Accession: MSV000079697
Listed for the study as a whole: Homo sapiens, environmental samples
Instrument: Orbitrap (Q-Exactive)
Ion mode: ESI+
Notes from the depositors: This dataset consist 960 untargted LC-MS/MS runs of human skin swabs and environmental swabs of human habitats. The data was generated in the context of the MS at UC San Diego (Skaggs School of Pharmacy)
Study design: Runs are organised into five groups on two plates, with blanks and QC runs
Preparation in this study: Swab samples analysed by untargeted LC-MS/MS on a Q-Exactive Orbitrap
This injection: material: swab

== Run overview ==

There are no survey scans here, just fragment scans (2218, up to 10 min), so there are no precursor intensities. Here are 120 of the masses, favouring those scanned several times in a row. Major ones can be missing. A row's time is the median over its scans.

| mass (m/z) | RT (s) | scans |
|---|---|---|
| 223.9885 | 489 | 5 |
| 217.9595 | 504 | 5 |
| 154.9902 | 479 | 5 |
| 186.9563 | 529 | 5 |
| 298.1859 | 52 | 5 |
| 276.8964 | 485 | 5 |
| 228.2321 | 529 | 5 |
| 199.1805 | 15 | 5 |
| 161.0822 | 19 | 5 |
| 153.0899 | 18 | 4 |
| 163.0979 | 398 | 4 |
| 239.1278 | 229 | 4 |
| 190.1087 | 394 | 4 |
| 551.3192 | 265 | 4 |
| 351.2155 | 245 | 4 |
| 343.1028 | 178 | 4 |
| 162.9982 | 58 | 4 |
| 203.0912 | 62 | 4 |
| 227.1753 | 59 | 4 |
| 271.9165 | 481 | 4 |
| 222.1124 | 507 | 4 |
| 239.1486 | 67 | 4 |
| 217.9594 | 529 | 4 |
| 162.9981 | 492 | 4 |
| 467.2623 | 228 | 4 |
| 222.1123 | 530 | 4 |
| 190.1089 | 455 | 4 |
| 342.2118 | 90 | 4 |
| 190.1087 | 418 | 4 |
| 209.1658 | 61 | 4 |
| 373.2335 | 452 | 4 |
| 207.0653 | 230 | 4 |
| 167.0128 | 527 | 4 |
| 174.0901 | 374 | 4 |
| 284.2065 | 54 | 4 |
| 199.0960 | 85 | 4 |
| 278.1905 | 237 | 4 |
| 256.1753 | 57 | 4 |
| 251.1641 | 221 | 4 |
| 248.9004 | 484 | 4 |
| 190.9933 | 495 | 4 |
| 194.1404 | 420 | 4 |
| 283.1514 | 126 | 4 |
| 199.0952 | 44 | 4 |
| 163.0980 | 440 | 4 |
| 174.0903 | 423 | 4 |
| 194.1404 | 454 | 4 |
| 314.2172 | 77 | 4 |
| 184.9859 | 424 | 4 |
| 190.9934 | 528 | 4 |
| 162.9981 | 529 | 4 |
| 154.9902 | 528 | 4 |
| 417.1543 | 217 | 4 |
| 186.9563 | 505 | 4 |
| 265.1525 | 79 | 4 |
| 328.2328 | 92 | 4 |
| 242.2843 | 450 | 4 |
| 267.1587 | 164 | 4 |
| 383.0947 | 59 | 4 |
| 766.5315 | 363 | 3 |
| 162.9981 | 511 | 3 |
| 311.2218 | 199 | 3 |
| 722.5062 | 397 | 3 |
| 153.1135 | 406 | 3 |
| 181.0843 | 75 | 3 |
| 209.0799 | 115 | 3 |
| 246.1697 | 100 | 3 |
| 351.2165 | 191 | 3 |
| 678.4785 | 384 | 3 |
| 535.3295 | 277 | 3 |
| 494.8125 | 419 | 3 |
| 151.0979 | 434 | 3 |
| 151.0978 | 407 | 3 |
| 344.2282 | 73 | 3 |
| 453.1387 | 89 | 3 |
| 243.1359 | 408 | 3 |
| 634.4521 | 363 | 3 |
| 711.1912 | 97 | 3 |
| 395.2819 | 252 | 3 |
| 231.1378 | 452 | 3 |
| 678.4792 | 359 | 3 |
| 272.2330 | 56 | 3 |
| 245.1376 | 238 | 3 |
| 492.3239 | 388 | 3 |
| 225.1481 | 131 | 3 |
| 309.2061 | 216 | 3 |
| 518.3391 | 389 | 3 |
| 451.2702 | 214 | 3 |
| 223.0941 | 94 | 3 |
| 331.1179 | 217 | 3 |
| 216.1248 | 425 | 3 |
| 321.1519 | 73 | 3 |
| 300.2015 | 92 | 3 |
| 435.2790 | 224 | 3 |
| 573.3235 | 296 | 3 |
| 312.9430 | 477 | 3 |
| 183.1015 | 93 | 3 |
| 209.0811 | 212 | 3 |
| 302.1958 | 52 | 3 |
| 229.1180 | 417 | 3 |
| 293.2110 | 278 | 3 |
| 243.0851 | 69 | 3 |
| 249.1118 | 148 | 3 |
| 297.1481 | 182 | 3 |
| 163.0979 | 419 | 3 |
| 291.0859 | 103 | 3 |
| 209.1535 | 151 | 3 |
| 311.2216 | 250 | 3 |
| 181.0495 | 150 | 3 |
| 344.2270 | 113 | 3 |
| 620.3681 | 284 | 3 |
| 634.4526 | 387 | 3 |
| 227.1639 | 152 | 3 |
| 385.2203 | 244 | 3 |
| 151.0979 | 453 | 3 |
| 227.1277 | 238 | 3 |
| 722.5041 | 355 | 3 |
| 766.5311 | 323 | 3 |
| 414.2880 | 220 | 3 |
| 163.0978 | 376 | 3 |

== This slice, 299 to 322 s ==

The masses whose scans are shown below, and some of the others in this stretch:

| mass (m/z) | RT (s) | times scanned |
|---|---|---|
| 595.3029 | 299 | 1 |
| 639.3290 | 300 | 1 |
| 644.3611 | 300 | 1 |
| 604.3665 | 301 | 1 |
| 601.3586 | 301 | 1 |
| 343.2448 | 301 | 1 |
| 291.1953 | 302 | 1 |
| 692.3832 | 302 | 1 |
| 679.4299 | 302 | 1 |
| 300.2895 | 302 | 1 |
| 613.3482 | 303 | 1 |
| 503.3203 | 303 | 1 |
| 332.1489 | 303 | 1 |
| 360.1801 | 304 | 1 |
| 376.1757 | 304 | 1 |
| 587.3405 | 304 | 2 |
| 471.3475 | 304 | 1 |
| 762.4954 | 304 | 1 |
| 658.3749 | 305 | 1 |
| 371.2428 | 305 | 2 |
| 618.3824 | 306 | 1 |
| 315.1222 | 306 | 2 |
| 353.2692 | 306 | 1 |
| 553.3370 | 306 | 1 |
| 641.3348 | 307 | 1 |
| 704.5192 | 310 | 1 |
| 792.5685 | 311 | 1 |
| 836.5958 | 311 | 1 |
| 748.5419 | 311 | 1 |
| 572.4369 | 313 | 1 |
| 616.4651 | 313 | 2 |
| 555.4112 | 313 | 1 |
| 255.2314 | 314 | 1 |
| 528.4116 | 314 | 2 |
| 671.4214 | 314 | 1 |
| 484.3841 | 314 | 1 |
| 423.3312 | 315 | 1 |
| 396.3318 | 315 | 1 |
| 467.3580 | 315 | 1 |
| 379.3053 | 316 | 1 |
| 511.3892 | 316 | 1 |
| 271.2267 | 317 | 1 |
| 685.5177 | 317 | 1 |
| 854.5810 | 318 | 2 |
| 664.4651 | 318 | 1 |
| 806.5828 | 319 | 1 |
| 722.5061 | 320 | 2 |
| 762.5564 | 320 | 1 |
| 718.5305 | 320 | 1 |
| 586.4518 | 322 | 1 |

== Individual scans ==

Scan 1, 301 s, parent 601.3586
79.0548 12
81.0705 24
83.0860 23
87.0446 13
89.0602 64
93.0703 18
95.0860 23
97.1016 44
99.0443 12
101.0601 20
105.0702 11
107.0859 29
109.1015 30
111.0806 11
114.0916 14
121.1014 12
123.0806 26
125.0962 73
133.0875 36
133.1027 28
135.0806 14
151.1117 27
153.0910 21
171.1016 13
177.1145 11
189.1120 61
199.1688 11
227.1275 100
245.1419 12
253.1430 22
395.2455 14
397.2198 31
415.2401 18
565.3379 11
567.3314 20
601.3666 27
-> Composition C31H53O11+; not identified further. This ion alone may not settle the call.
Peak formulas, by exact mass: 79.0548: C6H7+ | 81.0705: C6H9+ | 83.0860: C6H11+ | 87.0446: C4H7O2+ | 89.0602: C4H9O2+ | 93.0703: C7H9+ | 95.0860: C7H11+ | 97.1016: C7H13+ | 99.0443: C5H7O2+ | 101.0601: C5H9O2+ | 105.0702: C8H9+ | 107.0859: C8H11+ | 109.1015: C8H13+ | 111.0806: C7H11O+ | 121.1014: C9H13+ | 123.0806: C8H11O+ | 125.0962: C8H13O+ | 151.1117: C10H15O+ | 153.0910: C9H13O2+ | 171.1016: C9H15O3+ | 189.1120: C9H17O4+ | 199.1688: C12H23O2+ | 227.1275: C12H19O4+ | 253.1430: C14H21O4+ | 565.3379: C31H49O9+ (loss of 2 H2O)

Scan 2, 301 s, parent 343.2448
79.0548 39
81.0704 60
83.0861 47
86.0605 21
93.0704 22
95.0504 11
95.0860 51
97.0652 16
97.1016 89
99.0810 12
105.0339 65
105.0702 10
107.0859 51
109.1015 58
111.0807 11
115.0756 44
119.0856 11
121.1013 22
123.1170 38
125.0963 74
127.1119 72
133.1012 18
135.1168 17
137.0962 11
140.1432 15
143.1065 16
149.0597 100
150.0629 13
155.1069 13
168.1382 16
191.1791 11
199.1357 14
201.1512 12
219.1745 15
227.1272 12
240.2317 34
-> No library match. Formula: undetermined. By mass alone: 140.1432 C9H18N+, 135.1168 C10H15+, 127.1119 C8H15O+, 125.0963 C8H13O+, 123.1170 C9H15+, 121.1013 C9H13+, 119.0856 C9H11+, 115.0756 C6H11O2+, 111.0807 C7H11O+, 109.1015 C8H13+, 107.0859 C8H11+, 105.0702 C8H9+, 99.0810 C6H11O+, 97.1016 C7H13+, 97.0652 C6H9O+, 95.0860 C7H11+, 93.0704 C7H9+, 86.0605 C4H8NO+, 83.0861 C6H11+, 81.0704 C6H9+, 79.0548 C6H7+.

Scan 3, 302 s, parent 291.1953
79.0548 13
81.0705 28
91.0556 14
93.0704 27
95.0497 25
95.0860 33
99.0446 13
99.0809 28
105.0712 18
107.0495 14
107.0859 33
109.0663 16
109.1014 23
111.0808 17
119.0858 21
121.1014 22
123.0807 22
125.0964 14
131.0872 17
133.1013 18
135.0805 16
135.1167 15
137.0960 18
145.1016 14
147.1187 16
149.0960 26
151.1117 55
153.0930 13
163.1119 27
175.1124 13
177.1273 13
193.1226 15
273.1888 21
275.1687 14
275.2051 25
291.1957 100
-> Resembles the [M+H-H2O]+ spectrum of FA 18:3;O2 (m/z 293.2111); the precursor differs by -H2. Ion formula C18H27O3+. The scaffold is a hypothesis.
Peak formulas, by exact mass: 79.0548: C6H7+ | 81.0705: C6H9+ | 93.0704: C7H9+ | 95.0497: C6H7O+ | 95.0860: C7H11+ | 107.0495: C7H7O+ | 107.0859: C8H11+ | 109.1014: C8H13+ | 111.0808: C7H11O+ | 119.0858: C9H11+ | 121.1014: C9H13+ | 123.0807: C8H11O+ | 125.0964: C8H13O+ | 135.1167: C10H15+ | 137.0960: C9H13O+ | 145.1016: C11H13+ | 149.0960: C10H13O+ | 151.1117: C10H15O+ | 163.1119: C11H15O+ | 175.1124: C12H15O+ | 177.1273: C12H17O+ | 291.1957: C18H27O3+ precursor

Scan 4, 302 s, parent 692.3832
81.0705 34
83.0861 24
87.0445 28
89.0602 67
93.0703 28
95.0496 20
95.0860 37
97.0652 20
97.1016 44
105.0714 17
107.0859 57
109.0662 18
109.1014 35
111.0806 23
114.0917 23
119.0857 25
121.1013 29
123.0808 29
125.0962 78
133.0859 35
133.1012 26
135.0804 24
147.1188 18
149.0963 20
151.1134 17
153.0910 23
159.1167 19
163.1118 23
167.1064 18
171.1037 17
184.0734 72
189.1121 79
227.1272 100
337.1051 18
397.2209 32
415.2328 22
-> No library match. Candidate ion formulas, none certain: C33H58NO14+ 0.51. If C33H58NO14+: assigned product ions: 415.2328 C21H35O8+, 397.2209 C21H33O7+, 227.1272 C12H19O4+, 189.1121 C9H17O4+, 167.1064 C10H15O2+, 163.1118 C11H15O+, 159.1167 C12H15+, 153.0910 C9H13O2+, 149.0963 C10H13O+, 125.0962 C8H13O+, 123.0808 C8H11O+, 121.1013 C9H13+, 119.0857 C9H11+, 111.0806 C7H11O+, 109.1014 C8H13+, 107.0859 C8H11+, 97.1016 C7H13+, 97.0652 C6H9O+, 95.0860 C7H11+, 95.0496 C6H7O+, 93.0703 C7H9+, 89.0602 C4H9O2+, 87.0445 C4H7O2+, 83.0861 C6H11+, 81.0705 C6H9+.

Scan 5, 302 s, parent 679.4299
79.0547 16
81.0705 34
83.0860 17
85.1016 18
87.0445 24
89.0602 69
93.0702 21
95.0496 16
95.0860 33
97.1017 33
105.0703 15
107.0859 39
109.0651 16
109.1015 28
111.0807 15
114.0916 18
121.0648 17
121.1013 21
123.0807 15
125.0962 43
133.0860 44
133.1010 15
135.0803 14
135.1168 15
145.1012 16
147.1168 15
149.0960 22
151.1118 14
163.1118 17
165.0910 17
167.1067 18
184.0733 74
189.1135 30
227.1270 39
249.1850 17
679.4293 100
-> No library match. Formula: undetermined. By mass alone: 147.1168 C11H15+, 145.1012 C11H13+, 135.1168 C10H15+, 125.0962 C8H13O+, 123.0807 C8H11O+, 121.1013 C9H13+, 114.0916 C6H12NO+, 111.0807 C7H11O+, 109.1015 C8H13+, 109.0651 C7H9O+, 107.0859 C8H11+, 105.0703 C8H9+, 97.1017 C7H13+, 95.0860 C7H11+, 95.0496 C6H7O+, 93.0702 C7H9+, 89.0602 C4H9O2+, 87.0445 C4H7O2+, 85.1016 C6H13+, 83.0860 C6H11+, 81.0705 C6H9+, 79.0547 C6H7+. Possible markers: 89.0602 (polyethylene glycol unit).

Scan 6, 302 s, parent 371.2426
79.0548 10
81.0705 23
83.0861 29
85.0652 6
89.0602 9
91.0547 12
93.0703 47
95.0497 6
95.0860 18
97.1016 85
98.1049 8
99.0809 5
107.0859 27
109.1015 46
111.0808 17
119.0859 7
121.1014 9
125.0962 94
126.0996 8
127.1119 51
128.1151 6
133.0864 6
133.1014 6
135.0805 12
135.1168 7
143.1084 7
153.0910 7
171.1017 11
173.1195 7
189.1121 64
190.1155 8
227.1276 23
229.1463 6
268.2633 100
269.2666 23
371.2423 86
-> Ion C20H35O6+, likely [M+H]+ of C20H34O6; structure open.
Peak formulas, by exact mass: 79.0548: C6H7+ | 81.0705: C6H9+ | 83.0861: C6H11+ | 85.0652: C5H9O+ | 89.0602: C4H9O2+ | 91.0547: C7H7+ | 93.0703: C7H9+ | 95.0497: C6H7O+ | 95.0860: C7H11+ | 97.1016: C7H13+ | 99.0809: C6H11O+ | 107.0859: C8H11+ | 109.1015: C8H13+ | 111.0808: C7H11O+ | 119.0859: C9H11+ | 121.1014: C9H13+ | 125.0962: C8H13O+ | 127.1119: C8H15O+ | 135.1168: C10H15+ | 153.0910: C9H13O2+ | 171.1017: C9H15O3+ | 189.1121: C9H17O4+ | 227.1276: C12H19O4+ | 371.2423: C20H35O6+ precursor

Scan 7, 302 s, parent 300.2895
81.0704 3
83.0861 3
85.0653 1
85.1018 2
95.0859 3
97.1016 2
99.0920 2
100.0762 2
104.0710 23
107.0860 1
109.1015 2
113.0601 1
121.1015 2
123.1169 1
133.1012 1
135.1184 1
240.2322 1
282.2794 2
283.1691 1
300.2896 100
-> Composition C18H38NO2+; not identified further.
Peak formulas, by exact mass: 81.0704: C6H9+ | 83.0861: C6H11+ | 85.0653: C5H9O+ | 85.1018: C6H13+ | 95.0859: C7H11+ | 97.1016: C7H13+ | 100.0762: C5H10NO+ | 104.0710: C4H10NO2+ | 107.0860: C8H11+ | 109.1015: C8H13+ | 113.0601: C6H9O2+ | 121.1015: C9H13+ | 123.1169: C9H15+ | 240.2322: C15H30NO+ (loss of C3H8O) | 282.2794: C18H36NO+ (loss of H2O) | 300.2896: C18H38NO2+ precursor

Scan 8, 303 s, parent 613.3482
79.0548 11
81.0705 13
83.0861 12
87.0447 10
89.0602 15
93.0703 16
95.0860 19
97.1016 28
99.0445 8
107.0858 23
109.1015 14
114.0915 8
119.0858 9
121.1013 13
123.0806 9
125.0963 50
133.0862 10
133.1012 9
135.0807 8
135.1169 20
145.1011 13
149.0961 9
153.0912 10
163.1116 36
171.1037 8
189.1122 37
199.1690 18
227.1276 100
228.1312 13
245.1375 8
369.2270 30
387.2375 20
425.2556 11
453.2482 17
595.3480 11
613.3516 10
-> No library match. Candidate ion formulas, none certain: C34H49N2O8+ 0.25. By mass alone: 145.1011 C11H13+, 135.1169 C10H15+, 125.0963 C8H13O+, 123.0806 C8H11O+, 121.1013 C9H13+, 119.0858 C9H11+, 114.0915 C6H12NO+, 109.1015 C8H13+, 107.0858 C8H11+, 99.0445 C5H7O2+, 97.1016 C7H13+, 95.0860 C7H11+, 93.0703 C7H9+, 89.0602 C4H9O2+, 87.0447 C4H7O2+, 83.0861 C6H11+, 81.0705 C6H9+, 79.0548 C6H7+. Possible markers: 89.0602 (polyethylene glycol unit).

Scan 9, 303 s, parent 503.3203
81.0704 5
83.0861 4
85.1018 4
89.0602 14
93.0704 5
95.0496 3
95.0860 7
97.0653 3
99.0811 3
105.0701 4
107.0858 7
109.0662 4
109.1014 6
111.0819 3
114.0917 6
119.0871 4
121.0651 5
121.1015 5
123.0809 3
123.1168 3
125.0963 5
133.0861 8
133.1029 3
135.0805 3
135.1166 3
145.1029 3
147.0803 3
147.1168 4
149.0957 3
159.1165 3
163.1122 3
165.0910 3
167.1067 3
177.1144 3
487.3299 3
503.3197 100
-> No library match. Formula: undetermined. By mass alone: 163.1122 C11H15O+, 159.1165 C12H15+, 147.1168 C11H15+, 135.1166 C10H15+, 125.0963 C8H13O+, 123.1168 C9H15+, 123.0809 C8H11O+, 121.1015 C9H13+, 121.0651 C8H9O+, 114.0917 C6H12NO+, 109.1014 C8H13+, 107.0858 C8H11+, 105.0701 C8H9+, 99.0811 C6H11O+, 97.0653 C6H9O+, 95.0860 C7H11+, 95.0496 C6H7O+, 93.0704 C7H9+, 89.0602 C4H9O2+, 85.1018 C6H13+, 83.0861 C6H11+, 81.0704 C6H9+. Possible markers: 89.0602 (polyethylene glycol unit).

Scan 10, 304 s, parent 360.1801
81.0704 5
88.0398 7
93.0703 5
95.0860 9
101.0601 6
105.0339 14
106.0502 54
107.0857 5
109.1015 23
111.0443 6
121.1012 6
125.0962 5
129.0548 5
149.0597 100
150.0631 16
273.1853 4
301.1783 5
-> Best ion formula, uncertain: C20H26NO5+. This scan alone may not settle the call.
Peak formulas, by exact mass: 81.0704: C6H9+ | 93.0703: C7H9+ | 95.0860: C7H11+ | 101.0601: C5H9O2+ | 105.0339: C7H5O+ | 107.0857: C8H11+ | 109.1015: C8H13+ | 111.0443: C6H7O2+ | 121.1012: C9H13+ | 125.0962: C8H13O+ | 129.0548: C6H9O3+ | 149.0597: C9H9O2+ | 273.1853: C18H25O2+ (loss of C2HNO3)

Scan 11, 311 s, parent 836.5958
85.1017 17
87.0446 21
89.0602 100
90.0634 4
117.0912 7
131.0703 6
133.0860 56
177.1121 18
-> Ion C40H86NO16+, likely [M+NH4]+ of C40H82O16; structure open. Class: Organooxygen compounds.
Structure candidates for C40H82O16 [M+NH4]+, most likely first: CCCCCCCCCCOCCOCCOCCOCCOCCOCCOCCOCCOCCOCCOCCOCCOCCOCCOCCO, p=0.43 | other, p=0.57
Peak formulas, by exact mass: 85.1017: C6H13+ | 87.0446: C4H7O2+ | 89.0602: C4H9O2+ | 117.0912: C6H13O2+ | 131.0703: C6H11O3+ | 177.1121: C8H17O4+

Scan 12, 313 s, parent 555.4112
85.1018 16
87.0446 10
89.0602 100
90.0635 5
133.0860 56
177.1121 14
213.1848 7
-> Ion C28H59O10+, likely [M+H]+ of C28H58O10; structure open. Class: Organooxygen compounds.
Structure candidates for C28H58O10 [M+H]+, most likely first: CCCCCCCCCCOCCOCCOCCOCCOCCOCCOCCOCCOCCO, p=0.47 | CC(C)CCCCCCCOCCOCCOCCOCCOCCOCCOCCOCCOCCO, p=0.05 | CCCCCCC(CCC)OCCOCCOCCOCCOCCOCCOCCOCCOCCO, p=0.03 | other, p=0.45
Peak formulas, by exact mass: 85.1018: C6H13+ | 87.0446: C4H7O2+ | 89.0602: C4H9O2+ | 177.1121: C8H17O4+ | 213.1848: C13H25O2+

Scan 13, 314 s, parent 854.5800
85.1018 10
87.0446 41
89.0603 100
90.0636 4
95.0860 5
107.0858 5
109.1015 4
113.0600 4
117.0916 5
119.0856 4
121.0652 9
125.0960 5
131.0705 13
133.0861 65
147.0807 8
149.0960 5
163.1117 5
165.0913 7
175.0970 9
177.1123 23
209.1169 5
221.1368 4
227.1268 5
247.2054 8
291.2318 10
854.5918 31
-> [M+NH4]+ of C43H80O15; best candidate, uncertain: CCCCCCCCCc1ccc(OCCOCCOCCOCCOCCOCCOCCOCCOCCOCCOCCOCCOCCOCCO)cc1.
Structure candidates for C43H80O15 [M+NH4]+, most likely first: CCCCCCCCCc1ccc(OCCOCCOCCOCCOCCOCCOCCOCCOCCOCCOCCOCCOCCOCCO)cc1, p=0.50 | CCCCCCC(C)(C)c1ccc(OCCOCCOCCOCCOCCOCCOCCOCCOCCOCCOCCOCCOCCOCCO)cc1, p=0.05 | other, p=0.45
Peak formulas, by exact mass: 85.1018: C6H13+ | 87.0446: C4H7O2+ | 89.0603: C4H9O2+ | 95.0860: C7H11+ | 107.0858: C8H11+ | 109.1015: C8H13+ | 113.0600: C6H9O2+ | 117.0916: C6H13O2+ | 119.0856: C9H11+ | 121.0652: C8H9O+ | 125.0960: C8H13O+ | 131.0705: C6H11O3+ | 147.0807: C10H11O+ | 149.0960: C10H13O+ | 163.1117: C11H15O+ | 165.0913: C10H13O2+ | 175.0970: C8H15O4+ | 177.1123: C8H17O4+ | 209.1169: C12H17O3+ | 247.2054: C17H27O+ | 291.2318: C19H31O2+ | 854.5918: C43H84NO15+ precursor

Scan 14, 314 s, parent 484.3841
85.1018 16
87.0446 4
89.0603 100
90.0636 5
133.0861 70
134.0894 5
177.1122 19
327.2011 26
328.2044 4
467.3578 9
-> Tentatively CCCCCCCCCCOCCOCCOCCOCCOCCOCCOCCO or a related isomer (C24H50O8, [M+NH4]+). Class: Organooxygen compounds.
Peak formulas, by exact mass: 85.1018: C6H13+ | 87.0446: C4H7O2+ | 89.0603: C4H9O2+ | 177.1122: C8H17O4+ | 327.2011: C14H31O8+ | 467.3578: C24H51O8+ (loss of NH3)

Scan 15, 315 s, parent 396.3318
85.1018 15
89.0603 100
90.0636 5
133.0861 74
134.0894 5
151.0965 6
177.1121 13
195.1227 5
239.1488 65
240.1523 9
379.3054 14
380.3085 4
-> Tentatively 2-[2-[2-[2-(2-decoxyethoxy)ethoxy]ethoxy]ethoxy]ethanol, CCCCCCCCCCOCCOCCOCCOCCOCCO or a related isomer (C20H42O6, [M+NH4]+). Class: Organooxygen compounds.
Peak formulas, by exact mass: 85.1018: C6H13+ | 89.0603: C4H9O2+ | 151.0965: C6H15O4+ | 177.1121: C8H17O4+ | 195.1227: C8H19O5+ | 239.1488: C10H23O6+ | 379.3054: C20H43O6+ (loss of NH3)

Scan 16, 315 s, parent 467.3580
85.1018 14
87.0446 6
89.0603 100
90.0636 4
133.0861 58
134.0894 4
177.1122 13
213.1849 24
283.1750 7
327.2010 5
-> Comes out with scan 14, and together they fit one molecule, C24H50O8, as [M+NH4]+ there and [M+H]+ here. That would make the ion C24H51O8+.
Structure candidates for C24H50O8 [M+H]+, most likely first: CCCCCCCCCCOCCOCCOCCOCCOCCOCCOCCO, p=0.47 | other, p=0.53
Peak formulas, by exact mass: 85.1018: C6H13+ | 87.0446: C4H7O2+ | 89.0603: C4H9O2+ | 177.1122: C8H17O4+ | 213.1849: C13H25O2+ | 283.1750: C12H27O7+ | 327.2010: C14H31O8+

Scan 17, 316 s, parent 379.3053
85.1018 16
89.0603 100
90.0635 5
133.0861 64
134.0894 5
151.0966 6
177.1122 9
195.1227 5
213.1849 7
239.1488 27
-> Elutes with scan 15, and the two masses fit one molecule, C20H42O6, as [M+NH4]+ there and [M+H]+ here. That would make the ion C20H43O6+.
Peak formulas, by exact mass: 85.1018: C6H13+ | 89.0603: C4H9O2+ | 151.0966: C6H15O4+ | 177.1122: C8H17O4+ | 195.1227: C8H19O5+ | 239.1488: C10H23O6+

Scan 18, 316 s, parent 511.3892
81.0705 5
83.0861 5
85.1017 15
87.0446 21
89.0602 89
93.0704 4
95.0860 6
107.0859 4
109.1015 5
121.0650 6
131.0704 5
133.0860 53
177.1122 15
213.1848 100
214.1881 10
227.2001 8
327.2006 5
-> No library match. Formula: undetermined. By mass alone: 121.0650 C8H9O+, 95.0860 C7H11+, 89.0602 C4H9O2+, 87.0446 C4H7O2+, 85.1017 C6H13+. Possible markers: 89.0602 (polyethylene glycol unit).

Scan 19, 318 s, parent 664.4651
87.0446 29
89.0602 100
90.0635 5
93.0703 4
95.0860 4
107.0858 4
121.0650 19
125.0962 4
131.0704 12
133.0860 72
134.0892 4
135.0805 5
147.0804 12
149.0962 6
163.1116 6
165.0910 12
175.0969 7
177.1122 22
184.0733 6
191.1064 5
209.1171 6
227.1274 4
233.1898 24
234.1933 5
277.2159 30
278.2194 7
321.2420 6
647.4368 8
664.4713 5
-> Level 3: related to the [M+NH4]+ ion of Nonoxynol-9, CCCCCCCCCc1ccc(OCCOCCOCCOCCOCCOCCOCCOCCOCCO)cc1, with +CH2O (+30.0106 Da). So [M+NH4]+ of C34H62O11. The formula is firmer than the structure.
Peak formulas, by exact mass: 87.0446: C4H7O2+ | 89.0602: C4H9O2+ | 93.0703: C7H9+ | 121.0650: C8H9O+ | 131.0704: C6H11O3+ | 147.0804: C10H11O+ | 149.0962: C10H13O+ | 163.1116: C11H15O+ | 165.0910: C10H13O2+ | 175.0969: C8H15O4+ | 177.1122: C8H17O4+ | 191.1064: C12H15O2+ | 209.1171: C12H17O3+ | 277.2159: C18H29O2+ | 321.2420: C20H33O3+ | 647.4368: C34H63O11+ (loss of NH3) | 664.4713: C34H66NO11+ precursor

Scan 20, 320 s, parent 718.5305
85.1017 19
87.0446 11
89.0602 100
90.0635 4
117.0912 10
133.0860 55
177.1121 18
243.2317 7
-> Ion C35H76NO13+, likely [M+NH4]+ of C35H72O13; structure open. Class: Organooxygen compounds.
Structure candidates for C35H72O13 [M+NH4]+, most likely first: CCCCCCCCCCCOCCOCCOCCOCCOCCOCCOCCOCCOCCOCCOCCOCCO, p=0.48 | other, p=0.52
Peak formulas, by exact mass: 85.1017: C6H13+ | 87.0446: C4H7O2+ | 89.0602: C4H9O2+ | 117.0912: C6H13O2+ | 177.1121: C8H17O4+ | 243.2317: C15H31O2+

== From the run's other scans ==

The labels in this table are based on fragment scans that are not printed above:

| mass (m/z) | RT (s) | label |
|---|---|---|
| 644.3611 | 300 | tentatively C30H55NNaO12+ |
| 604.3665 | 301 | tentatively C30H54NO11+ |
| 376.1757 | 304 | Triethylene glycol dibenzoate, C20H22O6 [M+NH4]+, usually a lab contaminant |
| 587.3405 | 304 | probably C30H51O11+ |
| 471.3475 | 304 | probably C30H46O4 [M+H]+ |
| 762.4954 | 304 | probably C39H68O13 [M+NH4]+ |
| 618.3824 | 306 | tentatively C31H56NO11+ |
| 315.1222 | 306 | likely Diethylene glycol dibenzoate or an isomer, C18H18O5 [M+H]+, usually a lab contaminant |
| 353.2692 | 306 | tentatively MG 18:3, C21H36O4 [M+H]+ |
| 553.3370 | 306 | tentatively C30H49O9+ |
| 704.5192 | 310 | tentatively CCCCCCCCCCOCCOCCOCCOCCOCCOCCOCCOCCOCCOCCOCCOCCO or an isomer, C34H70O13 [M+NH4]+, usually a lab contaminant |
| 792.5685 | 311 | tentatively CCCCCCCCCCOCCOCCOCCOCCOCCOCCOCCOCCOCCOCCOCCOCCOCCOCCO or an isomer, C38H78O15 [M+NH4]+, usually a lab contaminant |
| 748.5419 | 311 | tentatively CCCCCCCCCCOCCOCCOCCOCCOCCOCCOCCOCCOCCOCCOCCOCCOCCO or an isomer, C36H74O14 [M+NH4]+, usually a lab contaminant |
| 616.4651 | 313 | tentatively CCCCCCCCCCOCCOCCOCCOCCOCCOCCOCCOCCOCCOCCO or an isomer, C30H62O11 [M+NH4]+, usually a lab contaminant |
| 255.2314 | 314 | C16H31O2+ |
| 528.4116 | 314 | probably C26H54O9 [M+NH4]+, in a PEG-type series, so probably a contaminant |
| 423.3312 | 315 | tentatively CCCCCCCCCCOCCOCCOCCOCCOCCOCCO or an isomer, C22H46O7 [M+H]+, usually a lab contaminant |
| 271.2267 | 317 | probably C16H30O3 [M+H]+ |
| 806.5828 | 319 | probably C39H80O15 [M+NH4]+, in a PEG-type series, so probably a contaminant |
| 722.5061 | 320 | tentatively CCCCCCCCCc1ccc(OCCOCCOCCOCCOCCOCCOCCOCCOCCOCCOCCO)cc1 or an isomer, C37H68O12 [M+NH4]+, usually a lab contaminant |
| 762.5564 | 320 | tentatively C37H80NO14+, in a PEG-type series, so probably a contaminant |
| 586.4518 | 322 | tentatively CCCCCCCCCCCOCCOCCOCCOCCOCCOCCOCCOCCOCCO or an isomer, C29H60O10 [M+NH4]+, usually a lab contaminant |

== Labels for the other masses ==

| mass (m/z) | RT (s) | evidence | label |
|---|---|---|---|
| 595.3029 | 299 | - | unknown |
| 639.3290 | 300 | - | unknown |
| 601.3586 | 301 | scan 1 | probably C31H53O11+ |
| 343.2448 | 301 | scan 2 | unknown |
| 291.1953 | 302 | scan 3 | C18H27O3+ |
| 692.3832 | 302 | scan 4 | unknown |
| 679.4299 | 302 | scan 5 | unknown |
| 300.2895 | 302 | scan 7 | C18H38NO2+ |
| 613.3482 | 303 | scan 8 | unknown |
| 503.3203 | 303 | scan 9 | unknown |
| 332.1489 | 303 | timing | probably [M+NH4]+ of the molecule that gives 315.1222 (likely Diethylene glycol dibenzoate or an isomer), usually a lab contaminant |
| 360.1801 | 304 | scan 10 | tentatively C20H26NO5+ |
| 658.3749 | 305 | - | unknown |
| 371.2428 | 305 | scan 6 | probably C20H34O6 [M+H]+ |
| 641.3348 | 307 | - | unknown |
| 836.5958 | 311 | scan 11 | probably C40H82O16 [M+NH4]+ |
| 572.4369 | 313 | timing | probably [M+NH4]+ of the molecule that gives 555.4112 (C28H58O10) |
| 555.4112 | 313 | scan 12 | probably C28H58O10 [M+H]+ |
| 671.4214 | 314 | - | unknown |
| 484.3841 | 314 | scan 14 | tentatively CCCCCCCCCCOCCOCCOCCOCCOCCOCCOCCO or an isomer, C24H50O8 [M+NH4]+, usually a lab contaminant |
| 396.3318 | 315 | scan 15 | tentatively 2-[2-[2-[2-(2-decoxyethoxy)ethoxy]ethoxy]ethoxy]ethanol or an isomer, C20H42O6 [M+NH4]+, usually a lab contaminant |
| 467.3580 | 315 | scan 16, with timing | probably [M+H]+ of the molecule that gives 484.3841 (tentatively CCCCCCCCCCOCCOCCOCCOCCOCCOCCOCCO or an isomer), usually a lab contaminant |
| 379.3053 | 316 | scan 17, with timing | probably [M+H]+ of the molecule that gives 396.3318 (C20H42O6), usually a lab contaminant |
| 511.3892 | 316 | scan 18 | unknown |
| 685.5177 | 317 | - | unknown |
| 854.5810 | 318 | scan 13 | tentatively CCCCCCCCCc1ccc(OCCOCCOCCOCCOCCOCCOCCOCCOCCOCCOCCOCCOCCOCCO)cc1, C43H80O15 [M+NH4]+, usually a lab contaminant |
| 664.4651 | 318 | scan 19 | probably C34H62O11 [M+NH4]+, in a PEG-type series, so probably a contaminant |
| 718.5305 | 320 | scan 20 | probably C35H72O13 [M+NH4]+, in a PEG-type series, so probably a contaminant |

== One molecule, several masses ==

- At 306 s, 2 masses probably come from one molecule, likely Diethylene glycol dibenzoate or an isomer (C18H18O5), usually a lab contaminant: 315.1222 [M+H]+ and 332.1489 [M+NH4]+.
- At 313 s, 2 masses probably come from one molecule, C28H58O10: 555.4112 [M+H]+ and 572.4369 [M+NH4]+.
- At 314 s, 2 masses probably come from one molecule, tentatively CCCCCCCCCCOCCOCCOCCOCCOCCOCCOCCO or an isomer (C24H50O8), usually a lab contaminant: 484.3841 [M+NH4]+ and 467.3580 [M+H]+.
- At 315 s, 2 masses probably come from one molecule, tentatively 2-[2-[2-[2-(2-decoxyethoxy)ethoxy]ethoxy]ethoxy]ethanol or an isomer (C20H42O6), usually a lab contaminant: 396.3318 [M+NH4]+ and 379.3053 [M+H]+.